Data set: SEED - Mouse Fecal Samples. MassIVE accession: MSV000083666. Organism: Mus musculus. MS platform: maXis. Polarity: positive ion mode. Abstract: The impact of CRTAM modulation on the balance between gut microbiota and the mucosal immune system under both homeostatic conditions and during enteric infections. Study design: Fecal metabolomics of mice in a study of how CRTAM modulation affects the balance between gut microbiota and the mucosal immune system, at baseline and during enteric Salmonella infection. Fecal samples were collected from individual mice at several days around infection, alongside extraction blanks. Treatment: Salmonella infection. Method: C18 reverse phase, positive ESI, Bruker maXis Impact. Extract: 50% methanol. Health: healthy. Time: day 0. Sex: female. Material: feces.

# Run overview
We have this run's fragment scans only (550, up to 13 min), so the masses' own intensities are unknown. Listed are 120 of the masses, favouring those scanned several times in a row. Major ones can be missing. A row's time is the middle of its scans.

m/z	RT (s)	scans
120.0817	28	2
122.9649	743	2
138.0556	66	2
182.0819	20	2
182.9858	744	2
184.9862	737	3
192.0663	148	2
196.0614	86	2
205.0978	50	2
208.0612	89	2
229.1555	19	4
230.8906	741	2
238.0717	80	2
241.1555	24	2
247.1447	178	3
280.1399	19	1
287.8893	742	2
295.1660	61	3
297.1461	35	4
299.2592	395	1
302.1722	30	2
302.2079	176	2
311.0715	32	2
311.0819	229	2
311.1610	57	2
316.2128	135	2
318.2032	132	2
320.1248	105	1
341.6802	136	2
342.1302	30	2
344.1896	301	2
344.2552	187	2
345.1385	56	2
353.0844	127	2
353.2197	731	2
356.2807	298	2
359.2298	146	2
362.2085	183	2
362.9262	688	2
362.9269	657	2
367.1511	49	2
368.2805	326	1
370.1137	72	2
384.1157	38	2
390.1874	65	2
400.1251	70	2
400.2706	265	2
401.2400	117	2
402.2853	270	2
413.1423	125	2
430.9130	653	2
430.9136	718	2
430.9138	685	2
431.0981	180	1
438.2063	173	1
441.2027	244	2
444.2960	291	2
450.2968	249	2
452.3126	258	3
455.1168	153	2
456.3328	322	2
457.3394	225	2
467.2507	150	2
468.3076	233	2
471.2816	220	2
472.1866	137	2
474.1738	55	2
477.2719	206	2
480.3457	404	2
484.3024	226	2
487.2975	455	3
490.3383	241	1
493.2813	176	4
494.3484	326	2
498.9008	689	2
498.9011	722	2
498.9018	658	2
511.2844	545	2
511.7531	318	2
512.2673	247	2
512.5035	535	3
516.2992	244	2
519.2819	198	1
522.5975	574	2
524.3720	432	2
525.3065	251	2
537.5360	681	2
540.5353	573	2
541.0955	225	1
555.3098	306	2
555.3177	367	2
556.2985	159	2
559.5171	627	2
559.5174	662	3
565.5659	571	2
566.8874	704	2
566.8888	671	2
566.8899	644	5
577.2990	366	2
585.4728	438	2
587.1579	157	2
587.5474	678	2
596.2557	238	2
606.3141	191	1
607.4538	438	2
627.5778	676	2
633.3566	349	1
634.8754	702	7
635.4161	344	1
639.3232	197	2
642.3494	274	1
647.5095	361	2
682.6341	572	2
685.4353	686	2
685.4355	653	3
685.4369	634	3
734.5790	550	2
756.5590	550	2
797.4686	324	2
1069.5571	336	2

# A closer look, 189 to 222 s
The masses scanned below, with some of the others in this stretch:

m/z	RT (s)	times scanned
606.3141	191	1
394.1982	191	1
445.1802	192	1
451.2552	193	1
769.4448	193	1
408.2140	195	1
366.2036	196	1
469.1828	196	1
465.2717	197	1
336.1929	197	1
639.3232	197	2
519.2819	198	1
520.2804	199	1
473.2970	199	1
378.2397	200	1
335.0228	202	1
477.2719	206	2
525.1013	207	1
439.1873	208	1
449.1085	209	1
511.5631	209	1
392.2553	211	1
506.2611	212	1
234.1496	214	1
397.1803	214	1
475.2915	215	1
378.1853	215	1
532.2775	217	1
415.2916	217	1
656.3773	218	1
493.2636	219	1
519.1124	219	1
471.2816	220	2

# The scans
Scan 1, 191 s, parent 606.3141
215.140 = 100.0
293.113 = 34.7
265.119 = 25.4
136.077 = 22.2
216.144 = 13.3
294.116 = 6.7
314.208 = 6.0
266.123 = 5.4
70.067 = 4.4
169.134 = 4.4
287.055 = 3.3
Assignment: The ion is C29H44N5O9+. Likely class: Polypeptides.
Fragment ions: m/z 314.208 C15H28N3O4+; m/z 265.119 C13H17N2O4+; m/z 215.140 C10H19N2O3+; m/z 169.134 C9H17N2O+; m/z 136.077 C8H10NO+

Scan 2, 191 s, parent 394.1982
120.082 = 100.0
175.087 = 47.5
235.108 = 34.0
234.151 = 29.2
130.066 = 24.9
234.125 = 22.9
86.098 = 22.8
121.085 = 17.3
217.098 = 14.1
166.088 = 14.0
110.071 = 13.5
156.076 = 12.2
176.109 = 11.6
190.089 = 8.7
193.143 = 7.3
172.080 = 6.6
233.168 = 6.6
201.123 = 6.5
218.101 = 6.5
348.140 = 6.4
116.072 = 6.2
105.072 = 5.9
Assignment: C19H28N3O6+; most likely C19H27N3O6 as [M+H]+. No structure assigned. Likely class: Polypeptides.
Chance of each structure for C19H27N3O6 [M+H]+: Asp-Phe-Ile, CCC(C)C(NC(=O)C(Cc1ccccc1)NC(=O)C(N)CC(=O)O)C(=O)O (0.08); Asp-Phe-Leu, CC(C)CC(NC(=O)C(Cc1ccccc1)NC(=O)C(N)CC(=O)O)C(=O)O (0.06); not listed (0.86)
Fragment ions: m/z 234.151 C14H20NO2+; m/z 234.125 C12H16N3O2+; m/z 217.098 C12H13N2O2+; m/z 201.123 C9H17N2O3+; m/z 176.109 C11H14NO+; m/z 175.087 C10H11N2O+; m/z 166.088 C9H12NO2+; m/z 130.066 C9H8N+; m/z 120.082 C8H10N+; m/z 86.098 C5H12N+

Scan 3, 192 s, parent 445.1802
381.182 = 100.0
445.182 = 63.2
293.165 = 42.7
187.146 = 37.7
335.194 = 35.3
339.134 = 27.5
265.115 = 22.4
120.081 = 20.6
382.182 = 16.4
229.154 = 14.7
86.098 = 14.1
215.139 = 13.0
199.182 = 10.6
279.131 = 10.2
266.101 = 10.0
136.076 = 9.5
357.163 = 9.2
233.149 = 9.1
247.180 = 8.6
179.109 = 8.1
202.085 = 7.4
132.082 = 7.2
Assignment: Fragments with one fitting formula: 132.082 C9H10N+, 120.081 C8H10N+.

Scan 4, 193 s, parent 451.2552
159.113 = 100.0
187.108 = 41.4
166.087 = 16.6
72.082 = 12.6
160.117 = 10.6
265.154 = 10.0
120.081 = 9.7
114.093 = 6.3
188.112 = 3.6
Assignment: C22H35N4O6+; most likely C22H34N4O6 as [M+H]+. No structure assigned. Likely class: Polypeptides.
Chance of each structure for C22H34N4O6 [M+H]+: CC(C)C(NC(=O)C(N)CO)C(=O)NC(C(=O)NC(Cc1ccccc1)C(=O)O)C(C)C (in silico) (0.22); not listed (0.78)
Fragment ions: m/z 187.108 C8H15N2O3+; m/z 166.087 C9H12NO2+; m/z 159.113 C7H15N2O2+; m/z 120.081 C8H10N+; m/z 114.093 C6H12NO+; m/z 72.082 C4H10N+

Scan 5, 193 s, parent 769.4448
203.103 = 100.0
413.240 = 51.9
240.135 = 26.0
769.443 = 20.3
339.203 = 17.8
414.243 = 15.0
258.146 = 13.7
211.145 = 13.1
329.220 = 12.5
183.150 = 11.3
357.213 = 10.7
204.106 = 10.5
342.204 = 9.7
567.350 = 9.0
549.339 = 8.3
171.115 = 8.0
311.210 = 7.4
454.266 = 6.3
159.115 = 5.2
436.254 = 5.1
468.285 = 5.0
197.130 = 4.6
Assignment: Best ion formula, uncertain: C35H61N8O11+.
Fragment ions: m/z 769.443 C35H61N8O11+ precursor; m/z 258.146 C11H20N3O4+; m/z 240.135 C11H18N3O3+; m/z 211.145 C11H19N2O2+; m/z 203.103 C8H15N2O4+; m/z 197.130 C10H17N2O2+; m/z 183.150 C10H19N2O+

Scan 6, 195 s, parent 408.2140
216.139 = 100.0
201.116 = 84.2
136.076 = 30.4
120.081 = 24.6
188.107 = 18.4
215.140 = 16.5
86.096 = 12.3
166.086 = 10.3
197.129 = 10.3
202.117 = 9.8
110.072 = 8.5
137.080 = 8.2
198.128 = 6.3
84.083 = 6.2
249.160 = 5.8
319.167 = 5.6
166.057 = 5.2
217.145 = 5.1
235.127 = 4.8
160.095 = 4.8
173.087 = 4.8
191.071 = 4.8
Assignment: C20H30N3O6+; most likely C20H29N3O6 as [M+H]+. No structure assigned. A better scan would help confirm this.
Chance of each structure for C20H29N3O6 [M+H]+: Leu-Glu-Phe, CC(C)CC(N)C(=O)NC(CCC(=O)O)C(=O)NC(Cc1ccccc1)C(=O)O (0.14); Glu-Ile-Phe, CCC(C)C(NC(=O)C(N)CCC(=O)O)C(=O)NC(Cc1ccccc1)C(=O)O (0.11); Ile-Glu-Phe, CCC(C)C(N)C(=O)NC(CCC(=O)O)C(=O)NC(Cc1ccccc1)C(=O)O (0.05); Glu-Leu-Phe, CC(C)CC(NC(=O)C(N)CCC(=O)O)C(=O)NC(Cc1ccccc1)C(=O)O (0.04); not listed (0.66)
Fragment ions: m/z 319.167 C17H23N2O4+ (loss of C3H7NO2); m/z 249.160 C14H21N2O2+; m/z 216.139 C14H18NO+; m/z 215.140 C10H19N2O3+; m/z 201.116 C13H15NO+•; m/z 198.128 C14H16N+; m/z 197.129 C10H17N2O2+; m/z 191.071 C11H11O3+; m/z 136.076 C8H10NO+; m/z 120.081 C8H10N+; m/z 110.072 C5H8N3+; m/z 86.096 C5H12N+

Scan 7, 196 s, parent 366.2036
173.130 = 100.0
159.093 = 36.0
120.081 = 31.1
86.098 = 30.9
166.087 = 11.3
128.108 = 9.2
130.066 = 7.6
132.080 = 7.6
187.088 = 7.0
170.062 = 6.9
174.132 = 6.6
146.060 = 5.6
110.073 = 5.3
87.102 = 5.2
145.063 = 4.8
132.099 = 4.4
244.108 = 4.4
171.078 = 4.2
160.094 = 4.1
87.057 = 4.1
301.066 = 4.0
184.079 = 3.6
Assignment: Best ion formula, uncertain: C18H28N3O5+. A better scan would help confirm this.
Chance of each structure for C18H27N3O5 [M+H]+: Leu-Ser-Phe, CC(C)CC(N)C(=O)NC(CO)C(=O)NC(Cc1ccccc1)C(=O)O (0.13); Ser-Leu-Phe, CC(C)CC(NC(=O)C(N)CO)C(=O)NC(Cc1ccccc1)C(=O)O (0.11); Thr-Val-Phe, CC(C)C(NC(=O)C(N)C(C)O)C(=O)NC(Cc1ccccc1)C(=O)O (0.04); Ser-Ile-Phe, CCC(C)C(NC(=O)C(N)CO)C(=O)NC(Cc1ccccc1)C(=O)O (0.03); Leu-Phe-Ser, CC(C)CC(N)C(=O)NC(Cc1ccccc1)C(=O)NC(CO)C(=O)O (0.03); not listed (0.66)
Fragment ions: m/z 187.088 C11H11N2O+; m/z 173.130 C8H17N2O2+; m/z 171.078 C7H11N2O3+; m/z 170.062 C11H8NO+; m/z 166.087 C9H12NO2+; m/z 159.093 C10H11N2+; m/z 146.060 C9H8NO+; m/z 145.063 C5H9N2O3+; m/z 130.066 C9H8N+; m/z 128.108 C7H14NO+; m/z 120.081 C8H10N+; m/z 86.098 C5H12N+

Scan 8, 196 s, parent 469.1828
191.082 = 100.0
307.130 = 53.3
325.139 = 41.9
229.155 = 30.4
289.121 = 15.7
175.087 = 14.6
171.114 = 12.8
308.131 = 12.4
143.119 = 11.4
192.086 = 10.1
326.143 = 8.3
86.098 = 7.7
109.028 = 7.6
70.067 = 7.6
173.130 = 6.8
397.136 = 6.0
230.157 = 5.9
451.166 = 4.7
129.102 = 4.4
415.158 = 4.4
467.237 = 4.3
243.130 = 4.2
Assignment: Losses from the precursor: C6H10O5 to 307.130, C6H12O6 to 289.121. Fragments with one fitting formula: 143.119 C7H15N2O+, 86.098 C5H12N+.

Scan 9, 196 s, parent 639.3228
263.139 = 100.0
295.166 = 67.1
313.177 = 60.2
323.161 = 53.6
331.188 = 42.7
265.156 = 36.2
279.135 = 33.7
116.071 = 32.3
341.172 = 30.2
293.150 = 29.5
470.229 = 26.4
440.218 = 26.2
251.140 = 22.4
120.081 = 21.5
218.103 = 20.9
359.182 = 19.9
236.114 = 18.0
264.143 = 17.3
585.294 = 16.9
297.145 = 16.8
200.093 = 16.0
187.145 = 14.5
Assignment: Best ion formula, uncertain: C30H47N4O11+.
Chance of each structure for C30H46N4O11 [M+H]+: CC(C)CC(NC(=O)C(NCC(=O)C(O)C(O)C(O)CO)C(C)O)C(=O)NC(Cc1ccccc1)C(=O)N1CCCC1C(=O)O (in silico) (0.14); not listed (0.86)
Fragment ions: m/z 585.294 C30H41N4O8+ (loss of 3 H2O); m/z 470.229 C22H34N2O9+•; m/z 440.218 C21H32N2O8+•; m/z 359.182 C16H27N2O7+; m/z 341.172 C16H25N2O6+; m/z 331.188 C15H27N2O6+; m/z 323.161 C16H23N2O5+; m/z 313.177 C15H25N2O5+; m/z 297.145 C14H21N2O5+; m/z 295.166 C15H23N2O4+; m/z 293.150 C15H21N2O4+; m/z 279.135 C14H19N2O4+; m/z 265.156 C14H21N2O3+; m/z 263.139 C14H19N2O3+; m/z 251.140 C13H19N2O3+; m/z 236.114 C9H18NO6+; m/z 218.103 C9H16NO5+; m/z 200.093 C9H14NO4+; m/z 187.145 C9H19N2O2+; m/z 120.081 C8H10N+; m/z 116.071 C5H10NO2+

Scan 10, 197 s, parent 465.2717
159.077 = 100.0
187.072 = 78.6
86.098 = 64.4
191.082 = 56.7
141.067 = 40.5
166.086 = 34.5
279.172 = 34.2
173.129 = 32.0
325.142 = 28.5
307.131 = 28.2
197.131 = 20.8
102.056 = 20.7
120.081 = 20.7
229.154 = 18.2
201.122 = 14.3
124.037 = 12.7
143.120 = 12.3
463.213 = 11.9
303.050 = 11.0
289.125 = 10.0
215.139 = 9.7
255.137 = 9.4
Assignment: C23H37N4O6+; most likely C23H36N4O6 as [M+H]+. No structure assigned. A better scan would help confirm this.
Fragment ions: m/z 325.142 C15H21N2O6+; m/z 307.131 C15H19N2O5+; m/z 289.125 C20H17O2+; m/z 279.172 C15H23N2O3+; m/z 215.139 C10H19N2O3+; m/z 197.131 C10H17N2O2+; m/z 191.082 C10H11N2O2+; m/z 187.072 C7H11N2O4+; m/z 173.129 C8H17N2O2+; m/z 159.077 C6H11N2O3+; m/z 141.067 C6H9N2O2+; m/z 120.081 C8H10N+; m/z 102.056 C4H8NO2+; m/z 86.098 C5H12N+

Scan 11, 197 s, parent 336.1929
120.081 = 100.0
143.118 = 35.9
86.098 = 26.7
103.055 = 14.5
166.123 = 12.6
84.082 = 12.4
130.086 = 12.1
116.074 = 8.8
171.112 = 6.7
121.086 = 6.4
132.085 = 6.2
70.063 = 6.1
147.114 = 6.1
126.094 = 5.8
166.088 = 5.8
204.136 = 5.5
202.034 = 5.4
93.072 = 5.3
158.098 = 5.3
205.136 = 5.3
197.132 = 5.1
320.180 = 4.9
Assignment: [M+H]+ of C17H25N3O4; a weak lead is Gly-Leu-Phe, CC(C)CC(NC(=O)CN)C(=O)NC(Cc1ccccc1)C(=O)O or something close to it.
Chance of each structure for C17H25N3O4 [M+H]+: Gly-Leu-Phe, CC(C)CC(NC(=O)CN)C(=O)NC(Cc1ccccc1)C(=O)O (0.19); Leu-Gly-Phe, CC(C)CC(N)C(=O)NCC(=O)NC(Cc1ccccc1)C(=O)O (0.06); Gly-Ile-Phe, CCC(C)C(NC(=O)CN)C(=O)NC(Cc1ccccc1)C(=O)O (0.06); Gly-Phe-Leu, CC(C)CC(NC(=O)C(Cc1ccccc1)NC(=O)CN)C(=O)O (0.03); not listed (0.66)
Fragment ions: m/z 204.136 C8H18N3O3+; m/z 166.088 C9H12NO2+; m/z 158.098 C11H12N+; m/z 147.114 C6H15N2O2+; m/z 143.118 C7H15N2O+; m/z 130.086 C6H12NO2+; m/z 120.081 C8H10N+; m/z 103.055 C8H7+

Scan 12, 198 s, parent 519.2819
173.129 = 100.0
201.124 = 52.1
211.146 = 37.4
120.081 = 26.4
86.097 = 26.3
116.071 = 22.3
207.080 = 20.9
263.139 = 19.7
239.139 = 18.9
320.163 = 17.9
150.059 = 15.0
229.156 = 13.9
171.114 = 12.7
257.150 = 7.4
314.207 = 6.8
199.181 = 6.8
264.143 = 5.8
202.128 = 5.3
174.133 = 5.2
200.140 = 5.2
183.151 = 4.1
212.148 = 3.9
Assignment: C26H39N4O7+; most likely C26H38N4O7 as [M+H]+. No structure assigned. A better scan would help confirm this.
Fragment ions: m/z 320.163 C16H22N3O4+; m/z 263.139 C14H19N2O3+; m/z 257.150 C12H21N2O4+; m/z 229.156 C11H21N2O3+; m/z 211.146 C11H19N2O2+; m/z 207.080 C13H9N3+•; m/z 201.124 C9H17N2O3+; m/z 200.140 C9H18N3O2+; m/z 199.181 C11H23N2O+; m/z 183.151 C10H19N2O+; m/z 173.129 C8H17N2O2+; m/z 171.114 C8H15N2O2+; m/z 120.081 C8H10N+; m/z 116.071 C5H10NO2+; m/z 86.097 C5H12N+

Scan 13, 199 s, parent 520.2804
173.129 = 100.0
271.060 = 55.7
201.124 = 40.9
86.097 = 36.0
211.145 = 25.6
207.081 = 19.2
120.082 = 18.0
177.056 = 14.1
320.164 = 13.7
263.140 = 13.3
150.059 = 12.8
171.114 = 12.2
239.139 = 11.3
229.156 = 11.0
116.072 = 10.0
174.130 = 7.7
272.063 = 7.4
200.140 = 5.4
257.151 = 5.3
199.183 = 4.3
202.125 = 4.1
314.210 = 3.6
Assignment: Fragments with one fitting formula: 120.082 C8H10N+, 116.072 C5H10NO2+, 86.097 C5H12N+.

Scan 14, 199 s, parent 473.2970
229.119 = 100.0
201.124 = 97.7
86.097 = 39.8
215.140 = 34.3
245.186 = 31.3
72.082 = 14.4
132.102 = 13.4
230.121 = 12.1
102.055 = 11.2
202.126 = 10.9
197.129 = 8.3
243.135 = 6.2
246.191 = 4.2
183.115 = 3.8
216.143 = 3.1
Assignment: The ion is C22H41N4O7+.
Fragment ions: m/z 245.186 C12H25N2O3+; m/z 243.135 C11H19N2O4+; m/z 229.119 C10H17N2O4+; m/z 215.140 C10H19N2O3+; m/z 201.124 C9H17N2O3+; m/z 197.129 C10H17N2O2+; m/z 132.102 C6H14NO2+; m/z 102.055 C4H8NO2+; m/z 86.097 C5H12N+; m/z 72.082 C4H10N+

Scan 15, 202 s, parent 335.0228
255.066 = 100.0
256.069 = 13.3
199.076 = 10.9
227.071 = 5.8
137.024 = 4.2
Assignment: C15H11O7S+; most likely C15H10O7S as [M+H]+. No structure assigned. Likely class: Isoflavonoids.
Chance of each structure for C15H10O7S [M+H]+: [3-(4-hydroxyphenyl)-4-oxochromen-7-yl] hydrogen sulfate, O=c1c(-c2ccc(O)cc2)coc2cc(OS(=O)(=O)O)ccc12 (0.19); Daidzein 4'-sulfate, O=c1c(-c2ccc(OS(=O)(=O)O)cc2)coc2cc(O)ccc12 (0.12); not listed (0.69)
Fragment ions: m/z 255.066 C15H11O4+ (loss of SO3); m/z 227.071 C14H11O3+; m/z 199.076 C13H11O2+; m/z 137.024 C7H5O3+

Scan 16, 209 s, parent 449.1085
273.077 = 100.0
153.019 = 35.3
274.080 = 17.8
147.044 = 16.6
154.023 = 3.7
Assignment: The ion is C21H21O11+. Likely class: Flavonoids.
Fragment ions: m/z 273.077 C15H13O5+; m/z 153.019 C7H5O4+; m/z 147.044 C9H7O2+

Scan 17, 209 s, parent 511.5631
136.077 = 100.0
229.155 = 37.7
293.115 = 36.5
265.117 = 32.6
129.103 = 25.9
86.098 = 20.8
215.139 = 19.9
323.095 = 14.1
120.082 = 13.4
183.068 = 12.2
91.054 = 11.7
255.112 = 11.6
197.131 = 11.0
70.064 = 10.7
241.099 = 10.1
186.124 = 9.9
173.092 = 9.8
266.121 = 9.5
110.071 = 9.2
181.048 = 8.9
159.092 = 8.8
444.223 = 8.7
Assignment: Fragments with one fitting formula: 159.092 C10H11N2+, 136.077 C8H10NO+, 120.082 C8H10N+, 91.054 C7H7+.

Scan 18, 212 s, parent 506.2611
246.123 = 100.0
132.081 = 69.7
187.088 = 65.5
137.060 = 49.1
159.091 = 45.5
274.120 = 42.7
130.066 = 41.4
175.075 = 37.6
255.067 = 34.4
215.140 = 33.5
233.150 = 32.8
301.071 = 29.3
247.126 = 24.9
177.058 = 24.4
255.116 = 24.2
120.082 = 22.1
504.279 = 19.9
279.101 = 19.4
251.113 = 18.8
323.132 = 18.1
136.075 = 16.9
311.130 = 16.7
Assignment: Best ion formula, uncertain: C24H36N5O7+.
Fragment ions: m/z 311.130 C19H19O4+; m/z 301.071 C16H13O6+; m/z 274.120 C14H16N3O3+; m/z 255.116 C15H15N2O2+; m/z 251.113 C10H19O7+; m/z 233.150 C10H21N2O4+; m/z 215.140 C10H19N2O3+; m/z 187.088 C11H11N2O+; m/z 177.058 C13H7N+•; m/z 175.075 C9H9N3O+•; m/z 136.075 C6H8N4+•; m/z 132.081 C9H10N+; m/z 130.066 C9H8N+; m/z 120.082 C8H10N+

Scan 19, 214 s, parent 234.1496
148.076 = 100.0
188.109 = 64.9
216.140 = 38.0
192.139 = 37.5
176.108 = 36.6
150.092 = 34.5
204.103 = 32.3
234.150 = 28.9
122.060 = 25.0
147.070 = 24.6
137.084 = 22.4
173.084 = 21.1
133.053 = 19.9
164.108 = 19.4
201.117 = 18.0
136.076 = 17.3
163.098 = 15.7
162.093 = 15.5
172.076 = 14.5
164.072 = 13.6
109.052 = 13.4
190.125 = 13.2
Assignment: The ion is C14H20NO2+.
Fragment ions: m/z 234.150 C14H20NO2+ precursor; m/z 216.140 C14H18NO+ (loss of H2O); m/z 204.103 C12H14NO2+ (loss of C2H6); m/z 201.117 C13H15NO+•; m/z 192.139 C12H18NO+ (loss of C2H2O); m/z 190.125 C12H16NO+ (loss of C2H4O); m/z 188.109 C12H14NO+ (loss of C2H6O); m/z 176.108 C11H14NO+ (loss of C3H6O); m/z 173.084 C11H11NO+•; m/z 172.076 C11H10NO+; m/z 164.108 C10H14NO+ (loss of C4H6O); m/z 164.072 C9H10NO2+ (loss of C5H10); m/z 150.092 C9H12NO+ (loss of C5H8O); m/z 148.076 C9H10NO+ (loss of C5H10O); m/z 147.070 C9H9NO+•; m/z 137.084 C8H11NO+•; m/z 136.076 C8H10NO+ (loss of C6H10O); m/z 133.053 C8H7NO+•

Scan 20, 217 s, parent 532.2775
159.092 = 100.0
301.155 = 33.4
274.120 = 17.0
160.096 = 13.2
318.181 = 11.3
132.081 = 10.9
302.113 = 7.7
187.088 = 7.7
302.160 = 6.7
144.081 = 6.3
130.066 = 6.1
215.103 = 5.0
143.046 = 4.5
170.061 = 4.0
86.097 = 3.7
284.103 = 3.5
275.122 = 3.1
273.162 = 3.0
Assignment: C26H38N5O7+; most likely C26H37N5O7 as [M+H]+. No structure assigned. Likely class: Polypeptides.
Chance of each structure for C26H37N5O7 [M+H]+: CCC(C)C(NC(=O)C(Cc1c[nH]c2ccccc12)NC(=O)C(CC(=O)O)NC(=O)C(N)C(C)C)C(=O)O (in silico) (0.08); CC(C)CC(NC(=O)C(Cc1c[nH]c2ccccc12)NC(=O)C(CC(=O)O)NC(=O)C(N)C(C)C)C(=O)O (in silico) (0.04); not listed (0.88)
Fragment ions: m/z 318.181 C17H24N3O3+; m/z 302.113 C15H16N3O4+; m/z 301.155 C17H21N2O3+; m/z 274.120 C14H16N3O3+; m/z 187.088 C11H11N2O+; m/z 159.092 C10H11N2+; m/z 144.081 C10H10N+; m/z 143.046 C5H7N2O3+; m/z 132.081 C9H10N+; m/z 130.066 C9H8N+

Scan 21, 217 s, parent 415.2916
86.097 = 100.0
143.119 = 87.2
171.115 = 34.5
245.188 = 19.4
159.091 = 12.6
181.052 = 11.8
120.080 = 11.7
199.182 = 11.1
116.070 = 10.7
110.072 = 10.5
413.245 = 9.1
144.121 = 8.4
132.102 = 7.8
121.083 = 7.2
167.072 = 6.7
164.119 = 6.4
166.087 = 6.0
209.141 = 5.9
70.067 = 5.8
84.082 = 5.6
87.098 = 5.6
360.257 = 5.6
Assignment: C20H39N4O5+; most likely C20H38N4O5 as [M+H]+. No structure assigned.
Fragment ions: m/z 245.188 C12H25N2O3+; m/z 209.141 C10H17N4O+; m/z 199.182 C11H23N2O+; m/z 171.115 C8H15N2O2+; m/z 167.072 C9H11O3+; m/z 166.087 C9H12NO2+; m/z 164.119 C9H14N3+; m/z 143.119 C7H15N2O+; m/z 132.102 C6H14NO2+; m/z 110.072 C5H8N3+; m/z 86.097 C5H12N+; m/z 84.082 C5H10N+

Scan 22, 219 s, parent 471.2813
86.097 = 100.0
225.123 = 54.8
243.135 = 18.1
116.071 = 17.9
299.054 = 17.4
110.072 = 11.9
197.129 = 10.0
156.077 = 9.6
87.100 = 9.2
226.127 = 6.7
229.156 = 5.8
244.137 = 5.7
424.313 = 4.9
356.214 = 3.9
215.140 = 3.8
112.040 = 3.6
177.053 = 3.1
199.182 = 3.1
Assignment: C22H39N4O7+; most likely C22H38N4O7 as [M+H]+. No structure assigned.
Fragment ions: m/z 243.135 C11H19N2O4+; m/z 229.156 C11H21N2O3+; m/z 225.123 C11H17N2O3+; m/z 197.129 C10H17N2O2+; m/z 156.077 C6H10N3O2+; m/z 116.071 C5H10NO2+; m/z 110.072 C5H8N3+; m/z 86.097 C5H12N+

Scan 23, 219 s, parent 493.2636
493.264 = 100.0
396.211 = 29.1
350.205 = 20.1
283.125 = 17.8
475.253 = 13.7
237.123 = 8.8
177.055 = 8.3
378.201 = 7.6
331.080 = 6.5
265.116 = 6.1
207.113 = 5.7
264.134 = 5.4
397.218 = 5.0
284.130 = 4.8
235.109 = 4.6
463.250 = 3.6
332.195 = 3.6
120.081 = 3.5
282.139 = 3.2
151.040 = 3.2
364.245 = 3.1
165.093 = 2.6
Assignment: Elutes with scan 22, and the two masses fit one molecule, C22H38N4O7, as [M+H]+ there and [M+Na]+ here. So this ion is probably C22H38N4NaO7+.
Fragment ions: m/z 493.264 C22H38N4NaO7+ precursor; m/z 475.253 C22H36N4NaO6+ (loss of H2O); m/z 396.211 C17H31N3NaO6+ (loss of C5H7NO); m/z 378.201 C17H29N3NaO5+; m/z 364.245 C16H34N3O6+; m/z 350.205 C16H29N3NaO4+; m/z 332.195 C16H27N3NaO3+; m/z 283.125 C8H19N4O7+; m/z 264.134 C11H19N3NaO3+; m/z 237.123 C10H18N2NaO3+; m/z 177.055 C10H9O3+; m/z 165.093 C10H13O2+; m/z 151.040 C8H7O3+; m/z 120.081 C8H10N+

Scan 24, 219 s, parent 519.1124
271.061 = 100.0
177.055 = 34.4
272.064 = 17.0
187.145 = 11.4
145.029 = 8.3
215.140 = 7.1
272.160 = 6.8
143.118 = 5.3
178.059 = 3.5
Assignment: [M+H]+ of C24H22O13; probably Malonylgenistin, O=C(O)CC(=O)OCC1OC(Oc2cc(O)c3c(=O)c(-c4ccc(O)cc4)coc3c2)C(O)C(O)C1O or a near isomer.
Chance of each structure: Malonylgenistin, O=C(O)CC(=O)OCC1OC(Oc2cc(O)c3c(=O)c(-c4ccc(O)cc4)coc3c2)C(O)C(O)C1O as [M+H]+ (0.06); Pelargonidin 3-O-(6-O-malonyl-glucoside), O=C(O)CC(=O)OCC1OC(Oc2cc3c(O)cc(O)cc3[o+]c2-c2ccc(O)cc2)C(O)C(O)C1O as [M]+ (0.04); not listed (0.90)
Fragment ions: m/z 271.061 C15H11O5+; m/z 177.055 C10H9O3+; m/z 145.029 C9H5O2+

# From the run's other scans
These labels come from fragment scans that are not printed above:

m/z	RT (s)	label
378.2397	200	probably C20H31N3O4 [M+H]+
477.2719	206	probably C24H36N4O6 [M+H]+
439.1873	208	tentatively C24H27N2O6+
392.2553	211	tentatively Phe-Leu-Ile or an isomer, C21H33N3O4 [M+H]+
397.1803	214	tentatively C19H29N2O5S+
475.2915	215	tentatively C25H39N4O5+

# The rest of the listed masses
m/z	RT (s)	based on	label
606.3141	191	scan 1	C29H44N5O9+
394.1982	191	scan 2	probably C19H27N3O6 [M+H]+
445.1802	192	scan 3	no label
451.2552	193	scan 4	probably C22H34N4O6 [M+H]+
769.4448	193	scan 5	tentatively C35H61N8O11+
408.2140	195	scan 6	probably C20H29N3O6 [M+H]+
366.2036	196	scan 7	tentatively C18H28N3O5+
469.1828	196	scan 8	no label
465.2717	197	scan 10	probably C23H36N4O6 [M+H]+
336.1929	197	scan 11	tentatively Gly-Leu-Phe or an isomer, C17H25N3O4 [M+H]+
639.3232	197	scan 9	tentatively C30H47N4O11+
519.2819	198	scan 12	probably C26H38N4O7 [M+H]+
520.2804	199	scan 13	no label
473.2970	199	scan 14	C22H41N4O7+
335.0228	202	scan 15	probably C15H10O7S [M+H]+
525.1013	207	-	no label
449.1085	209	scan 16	C21H21O11+
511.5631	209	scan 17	no label
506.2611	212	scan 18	tentatively C24H36N5O7+
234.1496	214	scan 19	C14H20NO2+
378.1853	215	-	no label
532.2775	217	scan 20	probably C26H37N5O7 [M+H]+
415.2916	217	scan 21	probably C20H38N4O5 [M+H]+
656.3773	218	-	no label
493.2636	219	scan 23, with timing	probably [M+Na]+ of the molecule that gives 471.2816 (C22H38N4O7)
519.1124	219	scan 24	likely Malonylgenistin or an isomer, C24H22O13 [M+H]+
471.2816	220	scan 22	probably C22H38N4O7 [M+H]+

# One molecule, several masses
- At 220 s, 2 masses probably come from one molecule, C22H38N4O7: 471.2816 [M+H]+ and 493.2636 [M+Na]+.